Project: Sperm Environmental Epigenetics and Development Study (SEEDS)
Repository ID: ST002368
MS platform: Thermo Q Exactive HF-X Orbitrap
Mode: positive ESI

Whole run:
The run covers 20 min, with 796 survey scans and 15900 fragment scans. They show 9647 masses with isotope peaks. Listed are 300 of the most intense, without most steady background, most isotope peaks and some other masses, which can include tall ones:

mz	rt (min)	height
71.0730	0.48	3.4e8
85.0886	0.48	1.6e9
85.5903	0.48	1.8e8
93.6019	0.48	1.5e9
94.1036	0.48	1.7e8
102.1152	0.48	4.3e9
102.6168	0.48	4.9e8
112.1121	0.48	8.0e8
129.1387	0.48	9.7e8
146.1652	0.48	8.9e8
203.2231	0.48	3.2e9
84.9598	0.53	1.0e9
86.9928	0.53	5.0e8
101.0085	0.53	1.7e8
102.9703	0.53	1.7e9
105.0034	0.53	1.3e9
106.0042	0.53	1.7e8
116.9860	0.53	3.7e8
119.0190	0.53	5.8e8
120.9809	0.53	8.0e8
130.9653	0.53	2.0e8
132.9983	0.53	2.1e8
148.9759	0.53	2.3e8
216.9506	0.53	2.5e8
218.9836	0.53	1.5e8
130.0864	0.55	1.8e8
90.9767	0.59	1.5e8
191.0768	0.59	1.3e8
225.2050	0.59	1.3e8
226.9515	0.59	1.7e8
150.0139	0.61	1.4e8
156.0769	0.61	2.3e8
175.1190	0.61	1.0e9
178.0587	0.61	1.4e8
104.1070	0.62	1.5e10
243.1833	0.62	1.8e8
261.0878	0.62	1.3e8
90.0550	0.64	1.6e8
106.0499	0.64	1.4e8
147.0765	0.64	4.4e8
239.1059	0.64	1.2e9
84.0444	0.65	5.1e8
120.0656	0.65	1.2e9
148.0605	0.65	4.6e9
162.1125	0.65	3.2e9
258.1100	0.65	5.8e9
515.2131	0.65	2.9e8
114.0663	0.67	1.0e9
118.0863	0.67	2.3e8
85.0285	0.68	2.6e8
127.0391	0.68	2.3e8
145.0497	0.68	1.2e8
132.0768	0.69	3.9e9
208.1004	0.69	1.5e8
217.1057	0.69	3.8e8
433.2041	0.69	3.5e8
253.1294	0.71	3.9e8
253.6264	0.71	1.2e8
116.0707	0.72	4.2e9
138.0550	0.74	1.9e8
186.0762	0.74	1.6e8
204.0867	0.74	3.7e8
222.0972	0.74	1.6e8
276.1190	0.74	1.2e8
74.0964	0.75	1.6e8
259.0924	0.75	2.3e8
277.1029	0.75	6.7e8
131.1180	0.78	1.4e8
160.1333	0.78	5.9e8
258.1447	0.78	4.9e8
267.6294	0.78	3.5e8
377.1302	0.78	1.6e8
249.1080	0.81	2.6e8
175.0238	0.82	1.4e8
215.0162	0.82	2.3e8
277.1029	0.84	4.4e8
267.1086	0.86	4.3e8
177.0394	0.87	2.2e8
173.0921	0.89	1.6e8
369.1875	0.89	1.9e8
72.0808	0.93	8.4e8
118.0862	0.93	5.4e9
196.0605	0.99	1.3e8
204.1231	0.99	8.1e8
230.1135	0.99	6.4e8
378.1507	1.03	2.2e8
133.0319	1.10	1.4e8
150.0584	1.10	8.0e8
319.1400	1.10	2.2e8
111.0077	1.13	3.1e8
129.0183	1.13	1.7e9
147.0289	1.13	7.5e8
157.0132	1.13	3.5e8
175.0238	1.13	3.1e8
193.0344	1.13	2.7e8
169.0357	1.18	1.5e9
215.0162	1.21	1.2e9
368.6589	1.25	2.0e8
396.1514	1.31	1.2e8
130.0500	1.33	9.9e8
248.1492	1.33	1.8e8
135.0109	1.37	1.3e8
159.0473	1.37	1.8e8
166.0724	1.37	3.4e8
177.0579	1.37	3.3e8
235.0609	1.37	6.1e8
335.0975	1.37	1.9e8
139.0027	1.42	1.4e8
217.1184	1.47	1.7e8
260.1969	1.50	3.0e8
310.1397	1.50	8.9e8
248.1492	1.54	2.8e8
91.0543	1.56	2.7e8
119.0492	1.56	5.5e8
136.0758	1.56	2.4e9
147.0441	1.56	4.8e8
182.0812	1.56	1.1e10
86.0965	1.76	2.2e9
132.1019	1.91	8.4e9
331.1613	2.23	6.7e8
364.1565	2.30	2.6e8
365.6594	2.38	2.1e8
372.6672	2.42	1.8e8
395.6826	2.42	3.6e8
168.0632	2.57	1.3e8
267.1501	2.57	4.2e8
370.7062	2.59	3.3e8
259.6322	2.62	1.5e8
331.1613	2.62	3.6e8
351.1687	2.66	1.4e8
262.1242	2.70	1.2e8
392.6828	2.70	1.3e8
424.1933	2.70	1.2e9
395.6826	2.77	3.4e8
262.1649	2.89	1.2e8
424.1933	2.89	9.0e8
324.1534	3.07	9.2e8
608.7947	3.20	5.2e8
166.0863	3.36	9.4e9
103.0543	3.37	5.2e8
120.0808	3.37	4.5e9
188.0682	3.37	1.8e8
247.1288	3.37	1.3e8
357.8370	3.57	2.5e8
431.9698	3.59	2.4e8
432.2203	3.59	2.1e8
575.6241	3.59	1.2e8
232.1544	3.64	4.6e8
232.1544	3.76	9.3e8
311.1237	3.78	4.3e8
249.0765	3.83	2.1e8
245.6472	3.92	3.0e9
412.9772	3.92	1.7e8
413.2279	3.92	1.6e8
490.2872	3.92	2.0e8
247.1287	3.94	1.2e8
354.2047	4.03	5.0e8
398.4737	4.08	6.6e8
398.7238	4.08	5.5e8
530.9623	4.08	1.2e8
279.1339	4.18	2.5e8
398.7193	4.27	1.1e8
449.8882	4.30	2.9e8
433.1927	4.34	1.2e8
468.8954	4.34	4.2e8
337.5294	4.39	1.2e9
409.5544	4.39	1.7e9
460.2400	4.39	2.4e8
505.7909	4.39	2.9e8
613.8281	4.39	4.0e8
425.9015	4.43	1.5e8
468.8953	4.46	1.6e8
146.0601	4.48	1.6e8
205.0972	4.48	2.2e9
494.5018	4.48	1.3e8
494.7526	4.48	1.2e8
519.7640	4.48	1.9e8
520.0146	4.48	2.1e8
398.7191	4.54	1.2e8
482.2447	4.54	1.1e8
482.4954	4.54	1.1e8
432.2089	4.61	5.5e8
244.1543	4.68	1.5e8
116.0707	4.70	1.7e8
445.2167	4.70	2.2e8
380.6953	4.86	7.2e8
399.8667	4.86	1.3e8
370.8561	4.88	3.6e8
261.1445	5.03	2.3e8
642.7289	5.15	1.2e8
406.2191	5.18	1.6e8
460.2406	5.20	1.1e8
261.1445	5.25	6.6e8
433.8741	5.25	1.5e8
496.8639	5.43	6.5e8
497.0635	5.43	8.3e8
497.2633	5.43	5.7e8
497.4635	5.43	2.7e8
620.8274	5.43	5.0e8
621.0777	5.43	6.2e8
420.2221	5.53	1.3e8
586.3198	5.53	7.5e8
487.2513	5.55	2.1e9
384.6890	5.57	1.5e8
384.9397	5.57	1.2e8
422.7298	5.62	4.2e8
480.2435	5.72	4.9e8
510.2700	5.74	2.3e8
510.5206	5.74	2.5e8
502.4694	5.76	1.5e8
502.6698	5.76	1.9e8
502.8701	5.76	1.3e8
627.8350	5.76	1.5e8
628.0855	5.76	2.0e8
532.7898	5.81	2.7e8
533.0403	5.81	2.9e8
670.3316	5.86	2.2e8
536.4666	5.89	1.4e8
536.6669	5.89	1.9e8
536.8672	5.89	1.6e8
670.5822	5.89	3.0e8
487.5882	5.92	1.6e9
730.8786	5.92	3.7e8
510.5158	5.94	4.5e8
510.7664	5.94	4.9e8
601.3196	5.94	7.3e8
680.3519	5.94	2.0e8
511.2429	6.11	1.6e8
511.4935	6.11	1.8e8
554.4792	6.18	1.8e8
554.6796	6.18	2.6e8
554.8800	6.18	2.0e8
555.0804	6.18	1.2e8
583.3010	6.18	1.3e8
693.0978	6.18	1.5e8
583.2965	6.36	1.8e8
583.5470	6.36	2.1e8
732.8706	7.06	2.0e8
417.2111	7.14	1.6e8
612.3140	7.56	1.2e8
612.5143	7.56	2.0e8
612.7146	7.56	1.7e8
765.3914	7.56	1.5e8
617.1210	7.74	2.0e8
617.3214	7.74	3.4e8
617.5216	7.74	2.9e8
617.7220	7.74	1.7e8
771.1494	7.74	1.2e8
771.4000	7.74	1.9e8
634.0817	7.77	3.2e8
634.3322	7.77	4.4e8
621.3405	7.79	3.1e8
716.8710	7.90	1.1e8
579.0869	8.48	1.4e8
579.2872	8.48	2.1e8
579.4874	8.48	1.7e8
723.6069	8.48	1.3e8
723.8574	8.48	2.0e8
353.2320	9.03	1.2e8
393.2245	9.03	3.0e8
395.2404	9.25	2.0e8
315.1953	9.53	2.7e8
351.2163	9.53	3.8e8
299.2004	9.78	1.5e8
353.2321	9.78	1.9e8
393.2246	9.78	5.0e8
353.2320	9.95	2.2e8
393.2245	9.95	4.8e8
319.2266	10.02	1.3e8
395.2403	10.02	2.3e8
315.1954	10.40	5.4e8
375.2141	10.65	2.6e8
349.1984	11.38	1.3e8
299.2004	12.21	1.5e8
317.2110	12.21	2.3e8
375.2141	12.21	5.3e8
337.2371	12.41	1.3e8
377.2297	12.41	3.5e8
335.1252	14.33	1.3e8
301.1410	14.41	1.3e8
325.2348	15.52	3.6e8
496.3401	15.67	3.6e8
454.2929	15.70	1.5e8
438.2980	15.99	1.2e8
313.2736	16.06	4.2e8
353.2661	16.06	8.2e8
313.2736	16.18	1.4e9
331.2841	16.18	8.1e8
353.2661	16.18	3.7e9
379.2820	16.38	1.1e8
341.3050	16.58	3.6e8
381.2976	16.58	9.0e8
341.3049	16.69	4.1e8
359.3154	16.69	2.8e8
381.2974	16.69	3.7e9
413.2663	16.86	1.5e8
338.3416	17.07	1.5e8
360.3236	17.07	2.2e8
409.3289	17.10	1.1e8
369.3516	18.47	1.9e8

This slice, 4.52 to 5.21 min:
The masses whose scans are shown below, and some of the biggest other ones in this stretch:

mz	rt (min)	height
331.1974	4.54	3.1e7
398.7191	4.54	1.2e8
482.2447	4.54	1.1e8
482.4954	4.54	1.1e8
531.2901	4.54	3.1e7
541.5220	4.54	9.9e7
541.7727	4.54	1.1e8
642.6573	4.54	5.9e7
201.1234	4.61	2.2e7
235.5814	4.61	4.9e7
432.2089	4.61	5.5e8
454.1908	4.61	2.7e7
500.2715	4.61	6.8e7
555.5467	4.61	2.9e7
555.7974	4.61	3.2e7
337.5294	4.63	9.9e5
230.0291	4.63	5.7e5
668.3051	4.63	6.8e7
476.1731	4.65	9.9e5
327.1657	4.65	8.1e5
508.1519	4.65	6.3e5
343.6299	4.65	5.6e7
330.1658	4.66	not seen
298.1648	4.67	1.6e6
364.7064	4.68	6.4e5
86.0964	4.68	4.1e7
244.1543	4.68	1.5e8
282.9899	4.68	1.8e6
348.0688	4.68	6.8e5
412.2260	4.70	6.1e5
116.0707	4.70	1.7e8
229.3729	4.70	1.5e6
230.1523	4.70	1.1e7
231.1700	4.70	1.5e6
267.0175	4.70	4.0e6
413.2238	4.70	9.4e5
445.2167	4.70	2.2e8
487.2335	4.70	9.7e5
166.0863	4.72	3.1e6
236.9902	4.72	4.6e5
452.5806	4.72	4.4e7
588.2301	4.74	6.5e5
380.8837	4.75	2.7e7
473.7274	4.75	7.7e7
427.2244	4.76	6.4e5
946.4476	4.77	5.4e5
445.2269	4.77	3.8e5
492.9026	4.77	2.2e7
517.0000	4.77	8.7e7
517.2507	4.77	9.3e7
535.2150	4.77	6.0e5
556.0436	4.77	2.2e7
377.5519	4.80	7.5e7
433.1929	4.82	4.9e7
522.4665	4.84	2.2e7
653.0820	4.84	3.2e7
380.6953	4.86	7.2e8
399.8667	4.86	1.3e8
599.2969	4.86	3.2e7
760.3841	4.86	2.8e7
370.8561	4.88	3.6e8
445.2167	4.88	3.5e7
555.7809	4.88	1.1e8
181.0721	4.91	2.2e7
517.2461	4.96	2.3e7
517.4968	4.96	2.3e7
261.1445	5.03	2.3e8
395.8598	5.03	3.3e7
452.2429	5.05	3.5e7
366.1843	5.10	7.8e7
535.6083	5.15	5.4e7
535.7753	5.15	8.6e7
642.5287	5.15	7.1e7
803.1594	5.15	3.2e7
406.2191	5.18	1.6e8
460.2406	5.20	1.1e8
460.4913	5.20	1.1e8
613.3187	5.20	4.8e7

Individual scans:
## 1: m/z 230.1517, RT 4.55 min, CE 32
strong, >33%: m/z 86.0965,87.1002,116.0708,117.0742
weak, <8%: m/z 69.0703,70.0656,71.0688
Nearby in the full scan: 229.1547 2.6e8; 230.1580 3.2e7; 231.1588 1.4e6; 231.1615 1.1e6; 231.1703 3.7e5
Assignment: By mass alone: 116.0708 C5H10NO2+, 86.0965 C5H12N+, 70.0656 C4H8N+. The spectrum may be mixed.

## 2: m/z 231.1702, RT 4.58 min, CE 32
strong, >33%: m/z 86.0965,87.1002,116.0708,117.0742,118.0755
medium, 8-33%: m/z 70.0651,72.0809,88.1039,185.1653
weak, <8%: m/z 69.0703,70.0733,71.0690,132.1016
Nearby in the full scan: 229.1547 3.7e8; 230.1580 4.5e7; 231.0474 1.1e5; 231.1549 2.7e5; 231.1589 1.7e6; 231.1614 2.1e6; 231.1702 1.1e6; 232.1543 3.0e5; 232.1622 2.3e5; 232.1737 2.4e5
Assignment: By mass alone: 116.0708 C5H10NO2+, 86.0965 C5H12N+, 72.0809 C4H10N+, 70.0651 C4H8N+. The spectrum may be mixed.

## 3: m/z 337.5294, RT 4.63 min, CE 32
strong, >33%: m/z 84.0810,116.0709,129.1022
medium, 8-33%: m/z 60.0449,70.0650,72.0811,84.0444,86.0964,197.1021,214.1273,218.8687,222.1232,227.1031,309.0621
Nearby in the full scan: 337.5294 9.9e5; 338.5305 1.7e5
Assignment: By mass alone: 129.1022 C6H13N2O+, 116.0709 C5H10NO2+, 86.0964 C5H12N+, 84.0810 C5H10N+, 84.0444 C4H6NO+, 72.0811 C4H10N+, 70.0650 C4H8N+, 60.0449 C2H6NO+.

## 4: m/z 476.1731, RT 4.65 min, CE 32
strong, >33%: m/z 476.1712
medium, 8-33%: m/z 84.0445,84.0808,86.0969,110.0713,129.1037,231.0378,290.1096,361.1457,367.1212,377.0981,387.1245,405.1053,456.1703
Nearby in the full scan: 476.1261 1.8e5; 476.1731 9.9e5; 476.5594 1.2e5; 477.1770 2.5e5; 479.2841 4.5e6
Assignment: By mass alone: 110.0713 C5H8N3+, 86.0969 C5H12N+, 84.0808 C5H10N+, 84.0445 C4H6NO+.

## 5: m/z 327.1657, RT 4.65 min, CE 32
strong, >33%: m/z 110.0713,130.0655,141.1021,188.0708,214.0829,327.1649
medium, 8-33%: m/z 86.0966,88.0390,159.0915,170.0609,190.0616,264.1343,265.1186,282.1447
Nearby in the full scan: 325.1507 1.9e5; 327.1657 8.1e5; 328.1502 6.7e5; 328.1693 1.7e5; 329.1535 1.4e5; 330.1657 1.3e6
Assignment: Ion formula C14H23N4O5+; adduct and structure open. This scan alone may not settle the call. (p = 0.97).
Annotated peaks:
- m/z 327.1649 precursor
- m/z 282.1447 C13H20N3O4+ (loss of CH3NO)
- m/z 265.1186 C13H17N2O4+ (loss of CH6N2O)
- m/z 264.1343 C13H18N3O3+ (loss of CH5NO2)
- m/z 214.0829 C8H12N3O4+
- m/z 188.0708 C11H10NO2+
- m/z 170.0609 C11H8NO+
- m/z 159.0915 C10H11N2+
- m/z 141.1021 C7H13N2O+
- m/z 130.0655 C9H8N+
- m/z 110.0713 C5H8N3+
- m/z 88.0390 C3H6NO2+
- m/z 86.0966 C5H12N+

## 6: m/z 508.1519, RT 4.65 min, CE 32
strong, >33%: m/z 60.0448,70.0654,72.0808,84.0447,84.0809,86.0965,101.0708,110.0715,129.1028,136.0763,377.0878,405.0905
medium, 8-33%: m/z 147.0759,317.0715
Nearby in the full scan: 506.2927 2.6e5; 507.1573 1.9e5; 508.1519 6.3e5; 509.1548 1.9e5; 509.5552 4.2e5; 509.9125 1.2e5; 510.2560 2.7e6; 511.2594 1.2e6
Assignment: By mass alone: 136.0763 C8H10NO+, 129.1028 C6H13N2O+, 110.0715 C5H8N3+, 101.0708 C4H9N2O+, 86.0965 C5H12N+, 84.0809 C5H10N+, 84.0447 C4H6NO+, 72.0808 C4H10N+, 70.0654 C4H8N+, 60.0448 C2H6NO+. Tentative formulas, best first: C17H26N5O13+, score 0.38.

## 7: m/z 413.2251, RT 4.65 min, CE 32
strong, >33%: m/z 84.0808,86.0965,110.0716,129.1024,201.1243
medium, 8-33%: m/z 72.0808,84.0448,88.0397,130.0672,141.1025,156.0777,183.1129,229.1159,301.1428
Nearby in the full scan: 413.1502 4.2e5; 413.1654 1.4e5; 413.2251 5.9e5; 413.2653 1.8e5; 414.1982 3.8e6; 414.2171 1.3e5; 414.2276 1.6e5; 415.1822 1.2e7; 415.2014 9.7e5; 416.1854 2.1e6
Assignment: Best ion formula, uncertain: C16H29N8O5+. This spectrum alone may not be enough to confirm it. (p = 0.60) The spectrum may be mixed.
Annotated peaks:
- m/z 201.1243 C9H17N2O3+
- m/z 183.1129 C9H15N2O2+
- m/z 156.0777 C6H10N3O2+
- m/z 141.1025 C7H13N2O+
- m/z 129.1024 C6H13N2O+
- m/z 110.0716 C5H8N3+
- m/z 88.0397 C3H6NO2+
- m/z 86.0965 C5H12N+
- m/z 84.0808 C5H10N+
- m/z 84.0448 C4H6NO+
- m/z 72.0808 C4H10N+

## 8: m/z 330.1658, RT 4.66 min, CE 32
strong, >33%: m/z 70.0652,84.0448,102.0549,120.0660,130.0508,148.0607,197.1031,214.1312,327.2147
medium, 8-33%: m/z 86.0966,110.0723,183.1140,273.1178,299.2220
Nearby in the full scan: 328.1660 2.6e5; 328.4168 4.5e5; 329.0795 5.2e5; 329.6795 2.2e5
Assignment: Best ion formula, uncertain: C14H24N3O6+. (p = 0.69).
Annotated peaks:
- m/z 197.1031 C7H17O6+
- m/z 148.0607 C5H10NO4+
- m/z 130.0508 C5H8NO3+
- m/z 120.0660 C4H10NO3+
- m/z 102.0549 C4H8NO2+
- m/z 86.0966 C5H12N+
- m/z 84.0448 C4H6NO+
- m/z 70.0652 C4H8N+

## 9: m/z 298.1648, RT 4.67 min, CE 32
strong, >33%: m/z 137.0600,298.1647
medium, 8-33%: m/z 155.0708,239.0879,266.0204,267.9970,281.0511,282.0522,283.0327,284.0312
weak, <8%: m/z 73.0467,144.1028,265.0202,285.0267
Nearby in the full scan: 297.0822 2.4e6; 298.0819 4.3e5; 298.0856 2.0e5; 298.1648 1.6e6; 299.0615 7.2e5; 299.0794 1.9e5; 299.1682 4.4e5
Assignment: Ion formula C15H24NO5+; adduct and structure open. This scan alone may not settle the call.

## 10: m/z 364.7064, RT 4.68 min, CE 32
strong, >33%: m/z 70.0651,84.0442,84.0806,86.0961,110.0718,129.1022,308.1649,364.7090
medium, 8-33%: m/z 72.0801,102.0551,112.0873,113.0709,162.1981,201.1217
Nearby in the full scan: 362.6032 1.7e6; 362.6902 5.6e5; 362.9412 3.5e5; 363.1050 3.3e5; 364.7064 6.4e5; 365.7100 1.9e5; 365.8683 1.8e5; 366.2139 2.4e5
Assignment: By mass alone: 129.1022 C6H13N2O+, 113.0709 C5H9N2O+, 112.0873 C5H10N3+, 110.0718 C5H8N3+, 102.0551 C4H8NO2+, 86.0961 C5H12N+, 84.0806 C5H10N+, 84.0442 C4H6NO+, 70.0651 C4H8N+.

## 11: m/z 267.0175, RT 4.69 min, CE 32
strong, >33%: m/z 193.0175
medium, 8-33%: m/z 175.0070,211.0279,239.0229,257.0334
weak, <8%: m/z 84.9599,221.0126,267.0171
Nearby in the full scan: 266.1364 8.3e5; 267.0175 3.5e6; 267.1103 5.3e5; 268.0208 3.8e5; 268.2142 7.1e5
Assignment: Reads as metal adduct ion. (p = 0.89)

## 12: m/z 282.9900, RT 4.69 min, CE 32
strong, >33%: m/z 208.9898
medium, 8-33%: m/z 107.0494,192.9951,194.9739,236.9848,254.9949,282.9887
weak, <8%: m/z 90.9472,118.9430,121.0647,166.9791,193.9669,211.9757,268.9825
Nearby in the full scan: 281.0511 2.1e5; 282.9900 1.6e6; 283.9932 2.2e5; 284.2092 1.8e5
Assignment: Probably not a sample metabolite as such: iron adduct ion, FeC10H11O6+. (p = 0.75)

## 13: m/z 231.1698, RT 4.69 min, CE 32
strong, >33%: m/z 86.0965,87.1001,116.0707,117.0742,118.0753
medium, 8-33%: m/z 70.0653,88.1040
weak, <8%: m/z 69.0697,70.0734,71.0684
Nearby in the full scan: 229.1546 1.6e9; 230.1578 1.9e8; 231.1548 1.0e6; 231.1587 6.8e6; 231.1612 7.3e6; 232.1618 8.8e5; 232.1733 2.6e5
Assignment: By mass alone: 116.0707 C5H10NO2+, 86.0965 C5H12N+, 70.0653 C4H8N+. The spectrum may be mixed.

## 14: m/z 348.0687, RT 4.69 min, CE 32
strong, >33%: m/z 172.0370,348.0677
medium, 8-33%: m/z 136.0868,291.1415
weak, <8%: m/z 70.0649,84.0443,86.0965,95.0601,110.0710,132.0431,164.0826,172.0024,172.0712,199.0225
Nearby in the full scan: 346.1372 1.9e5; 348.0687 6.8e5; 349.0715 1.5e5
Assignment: Likely formula C14H15NO8 ([M+Na]+, ion C14H15NNaO8+). (p = 0.73). Class: Organooxygen compounds.
Ranked candidates for C14H15NO8 [M+Na]+:
- Dihyroxy-1H-indole glucuronide I, O=C(O)C1OC(Oc2cc3[nH]ccc3cc2O)C(O)C(O)C1O: 0.05
- O=C(O)C1OC(OC2C=NOc3ccccc32)C(O)C(O)C1O (in silico): 0.05
- something else: 0.90
Annotated peaks:
- m/z 348.0677 precursor
- m/z 172.0370 C8H7NNaO2+

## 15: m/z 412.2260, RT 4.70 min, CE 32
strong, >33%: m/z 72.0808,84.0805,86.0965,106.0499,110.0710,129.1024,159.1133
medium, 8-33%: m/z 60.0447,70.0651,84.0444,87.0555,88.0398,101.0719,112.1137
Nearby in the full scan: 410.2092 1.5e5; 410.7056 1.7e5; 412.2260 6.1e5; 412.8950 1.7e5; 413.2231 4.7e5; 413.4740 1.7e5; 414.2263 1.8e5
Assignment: By mass alone: 159.1133 C7H15N2O2+, 129.1024 C6H13N2O+, 110.0710 C5H8N3+, 106.0499 C3H8NO3+, 88.0398 C3H6NO2+, 87.0555 C3H7N2O+, 86.0965 C5H12N+, 84.0805 C5H10N+, 84.0444 C4H6NO+, 72.0808 C4H10N+, 70.0651 C4H8N+, 60.0447 C2H6NO+. Tentative formulas, best first: C20H34N3O4S+, score 0.20.

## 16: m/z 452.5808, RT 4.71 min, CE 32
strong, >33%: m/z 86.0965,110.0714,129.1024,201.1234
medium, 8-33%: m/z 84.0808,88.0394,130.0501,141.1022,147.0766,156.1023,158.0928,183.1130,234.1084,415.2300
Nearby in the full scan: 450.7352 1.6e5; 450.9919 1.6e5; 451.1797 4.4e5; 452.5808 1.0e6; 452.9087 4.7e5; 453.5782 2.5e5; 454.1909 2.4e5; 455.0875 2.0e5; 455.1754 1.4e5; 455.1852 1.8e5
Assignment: By mass alone: 158.0928 C6H12N3O2+, 156.1023 C8H14NO2+, 147.0766 C5H11N2O3+, 141.1022 C7H13N2O+, 130.0501 C5H8NO3+, 129.1024 C6H13N2O+, 110.0714 C5H8N3+, 88.0394 C3H6NO2+, 86.0965 C5H12N+, 84.0808 C5H10N+.

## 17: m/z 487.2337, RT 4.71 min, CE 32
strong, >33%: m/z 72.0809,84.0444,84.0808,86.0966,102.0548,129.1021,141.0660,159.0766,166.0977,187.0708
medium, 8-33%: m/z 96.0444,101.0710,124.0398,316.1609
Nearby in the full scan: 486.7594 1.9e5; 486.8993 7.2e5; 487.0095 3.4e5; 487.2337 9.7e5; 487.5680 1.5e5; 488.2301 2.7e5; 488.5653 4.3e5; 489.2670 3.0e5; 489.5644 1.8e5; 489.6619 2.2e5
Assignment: By mass alone: 166.0977 C8H12N3O+, 159.0766 C6H11N2O3+, 141.0660 C6H9N2O2+, 129.1021 C6H13N2O+, 124.0398 C6H6NO2+, 102.0548 C4H8NO2+, 101.0710 C4H9N2O+, 96.0444 C5H6NO+, 86.0966 C5H12N+, 84.0808 C5H10N+, 84.0444 C4H6NO+, 72.0809 C4H10N+. Tentative formulas, best first: C28H31N4O4+, score 0.13. The spectrum may be mixed.

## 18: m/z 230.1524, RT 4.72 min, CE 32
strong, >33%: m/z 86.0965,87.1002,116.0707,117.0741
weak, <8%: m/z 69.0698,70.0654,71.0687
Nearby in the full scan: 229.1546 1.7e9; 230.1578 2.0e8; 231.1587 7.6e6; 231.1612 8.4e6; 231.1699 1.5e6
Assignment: By mass alone: 86.0965 C5H12N+, 70.0654 C4H8N+. The spectrum may be mixed.

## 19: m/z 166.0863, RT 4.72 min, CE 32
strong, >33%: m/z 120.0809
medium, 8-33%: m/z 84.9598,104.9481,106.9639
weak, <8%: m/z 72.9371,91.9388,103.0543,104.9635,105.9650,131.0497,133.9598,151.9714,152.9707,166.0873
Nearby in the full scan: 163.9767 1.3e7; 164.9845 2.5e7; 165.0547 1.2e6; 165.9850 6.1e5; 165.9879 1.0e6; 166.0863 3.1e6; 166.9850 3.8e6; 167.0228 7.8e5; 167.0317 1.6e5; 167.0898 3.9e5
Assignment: [M+H]+ of C9H11NO2; a weak lead is Phenylalanine, NC(Cc1ccccc1)C(=O)O or something close to it. (p = 0.63). Class: Carboxylic acids and derivatives.
Ranked candidates for C9H11NO2 [M+H]+:
- Phenylalanine, NC(Cc1ccccc1)C(=O)O: 0.42
- something else: 0.58
Annotated peaks:
- m/z 166.0873 precursor
- m/z 120.0809 C8H10N+ (loss of CH2O2)

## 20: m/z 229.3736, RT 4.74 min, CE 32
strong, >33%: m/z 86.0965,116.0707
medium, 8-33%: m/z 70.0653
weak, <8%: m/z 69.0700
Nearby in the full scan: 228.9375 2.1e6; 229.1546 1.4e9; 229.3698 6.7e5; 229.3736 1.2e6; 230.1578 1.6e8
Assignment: No confident match or formula. The spectrum may be mixed.

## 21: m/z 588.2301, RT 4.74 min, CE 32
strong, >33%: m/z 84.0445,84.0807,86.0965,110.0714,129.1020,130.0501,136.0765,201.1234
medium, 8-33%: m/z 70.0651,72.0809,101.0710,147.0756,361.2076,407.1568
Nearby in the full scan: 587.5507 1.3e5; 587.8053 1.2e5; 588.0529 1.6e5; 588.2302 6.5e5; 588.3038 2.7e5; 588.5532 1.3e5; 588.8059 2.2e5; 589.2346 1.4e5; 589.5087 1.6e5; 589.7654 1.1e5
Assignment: By mass alone: 130.0501 C5H8NO3+, 129.1020 C6H13N2O+, 110.0714 C5H8N3+, 101.0710 C4H9N2O+, 86.0965 C5H12N+, 84.0807 C5H10N+, 84.0445 C4H6NO+, 72.0809 C4H10N+, 70.0651 C4H8N+. Tentative formulas, best first: C27H34N5O10+, score 0.17. The spectrum may be mixed.

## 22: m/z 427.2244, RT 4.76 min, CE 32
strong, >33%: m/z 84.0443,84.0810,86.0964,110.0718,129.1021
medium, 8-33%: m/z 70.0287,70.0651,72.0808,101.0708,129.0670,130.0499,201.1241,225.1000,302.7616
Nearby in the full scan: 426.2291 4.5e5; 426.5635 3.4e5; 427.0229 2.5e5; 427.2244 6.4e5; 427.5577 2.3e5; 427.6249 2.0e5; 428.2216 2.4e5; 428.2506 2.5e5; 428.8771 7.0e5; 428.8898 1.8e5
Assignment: By mass alone: 130.0499 C5H8NO3+, 129.1021 C6H13N2O+, 101.0708 C4H9N2O+, 86.0964 C5H12N+, 84.0810 C5H10N+, 84.0443 C4H6NO+, 72.0808 C4H10N+, 70.0651 C4H8N+, 70.0287 C3H4NO+. The spectrum may be mixed.

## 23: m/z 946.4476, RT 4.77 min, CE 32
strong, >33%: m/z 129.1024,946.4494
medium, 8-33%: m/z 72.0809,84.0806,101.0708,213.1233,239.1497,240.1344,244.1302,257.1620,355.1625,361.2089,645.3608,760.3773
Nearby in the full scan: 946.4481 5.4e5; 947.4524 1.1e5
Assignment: By mass alone: 129.1024 C6H13N2O+, 101.0708 C4H9N2O+, 84.0806 C5H10N+, 72.0809 C4H10N+.

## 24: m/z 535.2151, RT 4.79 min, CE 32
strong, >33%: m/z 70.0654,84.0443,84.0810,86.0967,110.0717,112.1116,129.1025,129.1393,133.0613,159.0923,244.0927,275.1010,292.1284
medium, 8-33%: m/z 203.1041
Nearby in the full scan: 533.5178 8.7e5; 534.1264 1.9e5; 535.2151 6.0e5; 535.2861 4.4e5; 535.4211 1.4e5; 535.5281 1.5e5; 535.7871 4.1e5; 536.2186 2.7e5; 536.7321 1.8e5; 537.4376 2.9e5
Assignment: By mass alone: 159.0923 C10H11N2+, 129.1393 C7H17N2+, 129.1025 C6H13N2O+, 112.1116 C7H14N+, 110.0717 C5H8N3+, 86.0967 C5H12N+, 84.0810 C5H10N+, 84.0443 C4H6NO+, 70.0654 C4H8N+. Tentative formulas, best first: C23H31N6O9+, score 0.14. The spectrum may be mixed.

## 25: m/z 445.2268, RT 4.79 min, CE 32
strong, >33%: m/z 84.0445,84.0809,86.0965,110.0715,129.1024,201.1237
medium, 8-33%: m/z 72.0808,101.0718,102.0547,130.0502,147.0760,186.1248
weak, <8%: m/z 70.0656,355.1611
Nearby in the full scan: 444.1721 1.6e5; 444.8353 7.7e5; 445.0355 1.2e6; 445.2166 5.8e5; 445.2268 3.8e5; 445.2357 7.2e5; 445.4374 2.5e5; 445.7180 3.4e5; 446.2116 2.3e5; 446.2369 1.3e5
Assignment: By mass alone: 147.0760 C5H11N2O3+, 130.0502 C5H8NO3+, 129.1024 C6H13N2O+, 110.0715 C5H8N3+, 102.0547 C4H8NO2+, 86.0965 C5H12N+, 84.0809 C5H10N+, 84.0445 C4H6NO+, 72.0808 C4H10N+, 70.0656 C4H8N+. Tentative formulas, best first: C23H33N4O3S+, score 0.20. The spectrum may be mixed.

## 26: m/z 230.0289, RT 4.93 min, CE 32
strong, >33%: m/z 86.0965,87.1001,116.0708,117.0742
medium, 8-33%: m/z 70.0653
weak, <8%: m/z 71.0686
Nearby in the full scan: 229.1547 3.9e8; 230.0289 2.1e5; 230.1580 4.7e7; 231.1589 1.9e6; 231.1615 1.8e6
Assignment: Unknown. The spectrum may be mixed.

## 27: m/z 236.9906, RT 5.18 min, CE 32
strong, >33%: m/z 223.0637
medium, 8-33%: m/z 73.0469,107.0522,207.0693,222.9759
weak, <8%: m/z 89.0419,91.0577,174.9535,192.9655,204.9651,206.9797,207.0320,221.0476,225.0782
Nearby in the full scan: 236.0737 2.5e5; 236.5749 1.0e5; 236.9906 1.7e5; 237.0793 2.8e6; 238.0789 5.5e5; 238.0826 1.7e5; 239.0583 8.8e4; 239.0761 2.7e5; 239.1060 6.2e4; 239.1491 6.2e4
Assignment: Reads as siloxane background ion. (p = 0.95) The spectrum may be mixed.

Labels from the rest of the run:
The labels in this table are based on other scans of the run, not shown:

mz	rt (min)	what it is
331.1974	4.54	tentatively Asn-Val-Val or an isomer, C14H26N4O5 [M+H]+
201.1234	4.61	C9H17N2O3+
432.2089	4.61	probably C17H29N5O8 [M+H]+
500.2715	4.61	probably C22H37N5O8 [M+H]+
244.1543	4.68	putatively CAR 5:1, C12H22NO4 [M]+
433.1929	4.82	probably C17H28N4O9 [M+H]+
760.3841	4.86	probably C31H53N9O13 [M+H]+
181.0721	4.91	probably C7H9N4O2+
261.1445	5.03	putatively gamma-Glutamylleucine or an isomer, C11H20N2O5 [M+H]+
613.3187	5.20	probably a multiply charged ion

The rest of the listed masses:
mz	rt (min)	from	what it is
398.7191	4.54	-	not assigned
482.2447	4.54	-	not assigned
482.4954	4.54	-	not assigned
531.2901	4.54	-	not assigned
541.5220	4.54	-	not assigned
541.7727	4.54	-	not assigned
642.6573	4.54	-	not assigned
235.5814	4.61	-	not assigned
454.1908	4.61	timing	probably [M+Na]+ of the molecule that gives 432.2089 (C17H29N5O8)
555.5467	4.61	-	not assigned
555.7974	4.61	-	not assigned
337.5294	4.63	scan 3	not assigned
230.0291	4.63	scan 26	not assigned
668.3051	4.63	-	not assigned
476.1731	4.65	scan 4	not assigned
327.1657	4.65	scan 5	probably C14H23N4O5+
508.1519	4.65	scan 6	not assigned
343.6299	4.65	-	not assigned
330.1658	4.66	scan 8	tentatively C14H24N3O6+ (not in the survey scan, so doubtful)
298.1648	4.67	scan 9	probably C15H24NO5+
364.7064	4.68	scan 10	not assigned
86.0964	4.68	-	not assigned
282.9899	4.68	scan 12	probably an iron adduct ion
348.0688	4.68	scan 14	probably C14H15NO8 [M+Na]+
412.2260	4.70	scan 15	not assigned
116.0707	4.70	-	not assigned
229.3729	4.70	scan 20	not assigned
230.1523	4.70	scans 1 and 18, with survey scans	probably an isotope peak of 229.1546
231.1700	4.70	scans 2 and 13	not assigned
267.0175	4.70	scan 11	probably a metal adduct ion
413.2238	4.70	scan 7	tentatively C16H29N8O5+ (the spectrum may be mixed)
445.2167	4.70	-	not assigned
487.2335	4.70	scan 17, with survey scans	probably an isotope peak of 486.8990
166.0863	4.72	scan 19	tentatively Phenylalanine or an isomer, C9H11NO2 [M+H]+
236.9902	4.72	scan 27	probably a siloxane background ion
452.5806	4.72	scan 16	not assigned
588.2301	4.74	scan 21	not assigned
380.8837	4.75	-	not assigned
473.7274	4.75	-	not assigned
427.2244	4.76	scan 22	not assigned
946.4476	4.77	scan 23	not assigned
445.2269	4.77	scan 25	not assigned
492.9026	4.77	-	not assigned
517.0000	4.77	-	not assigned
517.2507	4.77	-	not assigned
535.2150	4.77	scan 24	not assigned
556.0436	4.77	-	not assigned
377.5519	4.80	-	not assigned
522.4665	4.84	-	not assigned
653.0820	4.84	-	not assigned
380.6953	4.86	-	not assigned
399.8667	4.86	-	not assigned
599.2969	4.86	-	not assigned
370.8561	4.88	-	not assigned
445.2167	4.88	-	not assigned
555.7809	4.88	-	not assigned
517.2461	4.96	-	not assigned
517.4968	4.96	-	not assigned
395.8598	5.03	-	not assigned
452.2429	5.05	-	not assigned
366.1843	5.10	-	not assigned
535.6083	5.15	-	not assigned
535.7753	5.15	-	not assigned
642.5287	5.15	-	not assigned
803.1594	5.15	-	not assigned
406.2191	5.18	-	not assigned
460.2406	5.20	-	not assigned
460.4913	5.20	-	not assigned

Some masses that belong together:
- At 4.61 min, 2 masses probably come from one molecule, C17H29N5O8: 432.2089 [M+H]+ and 454.1908 [M+Na]+.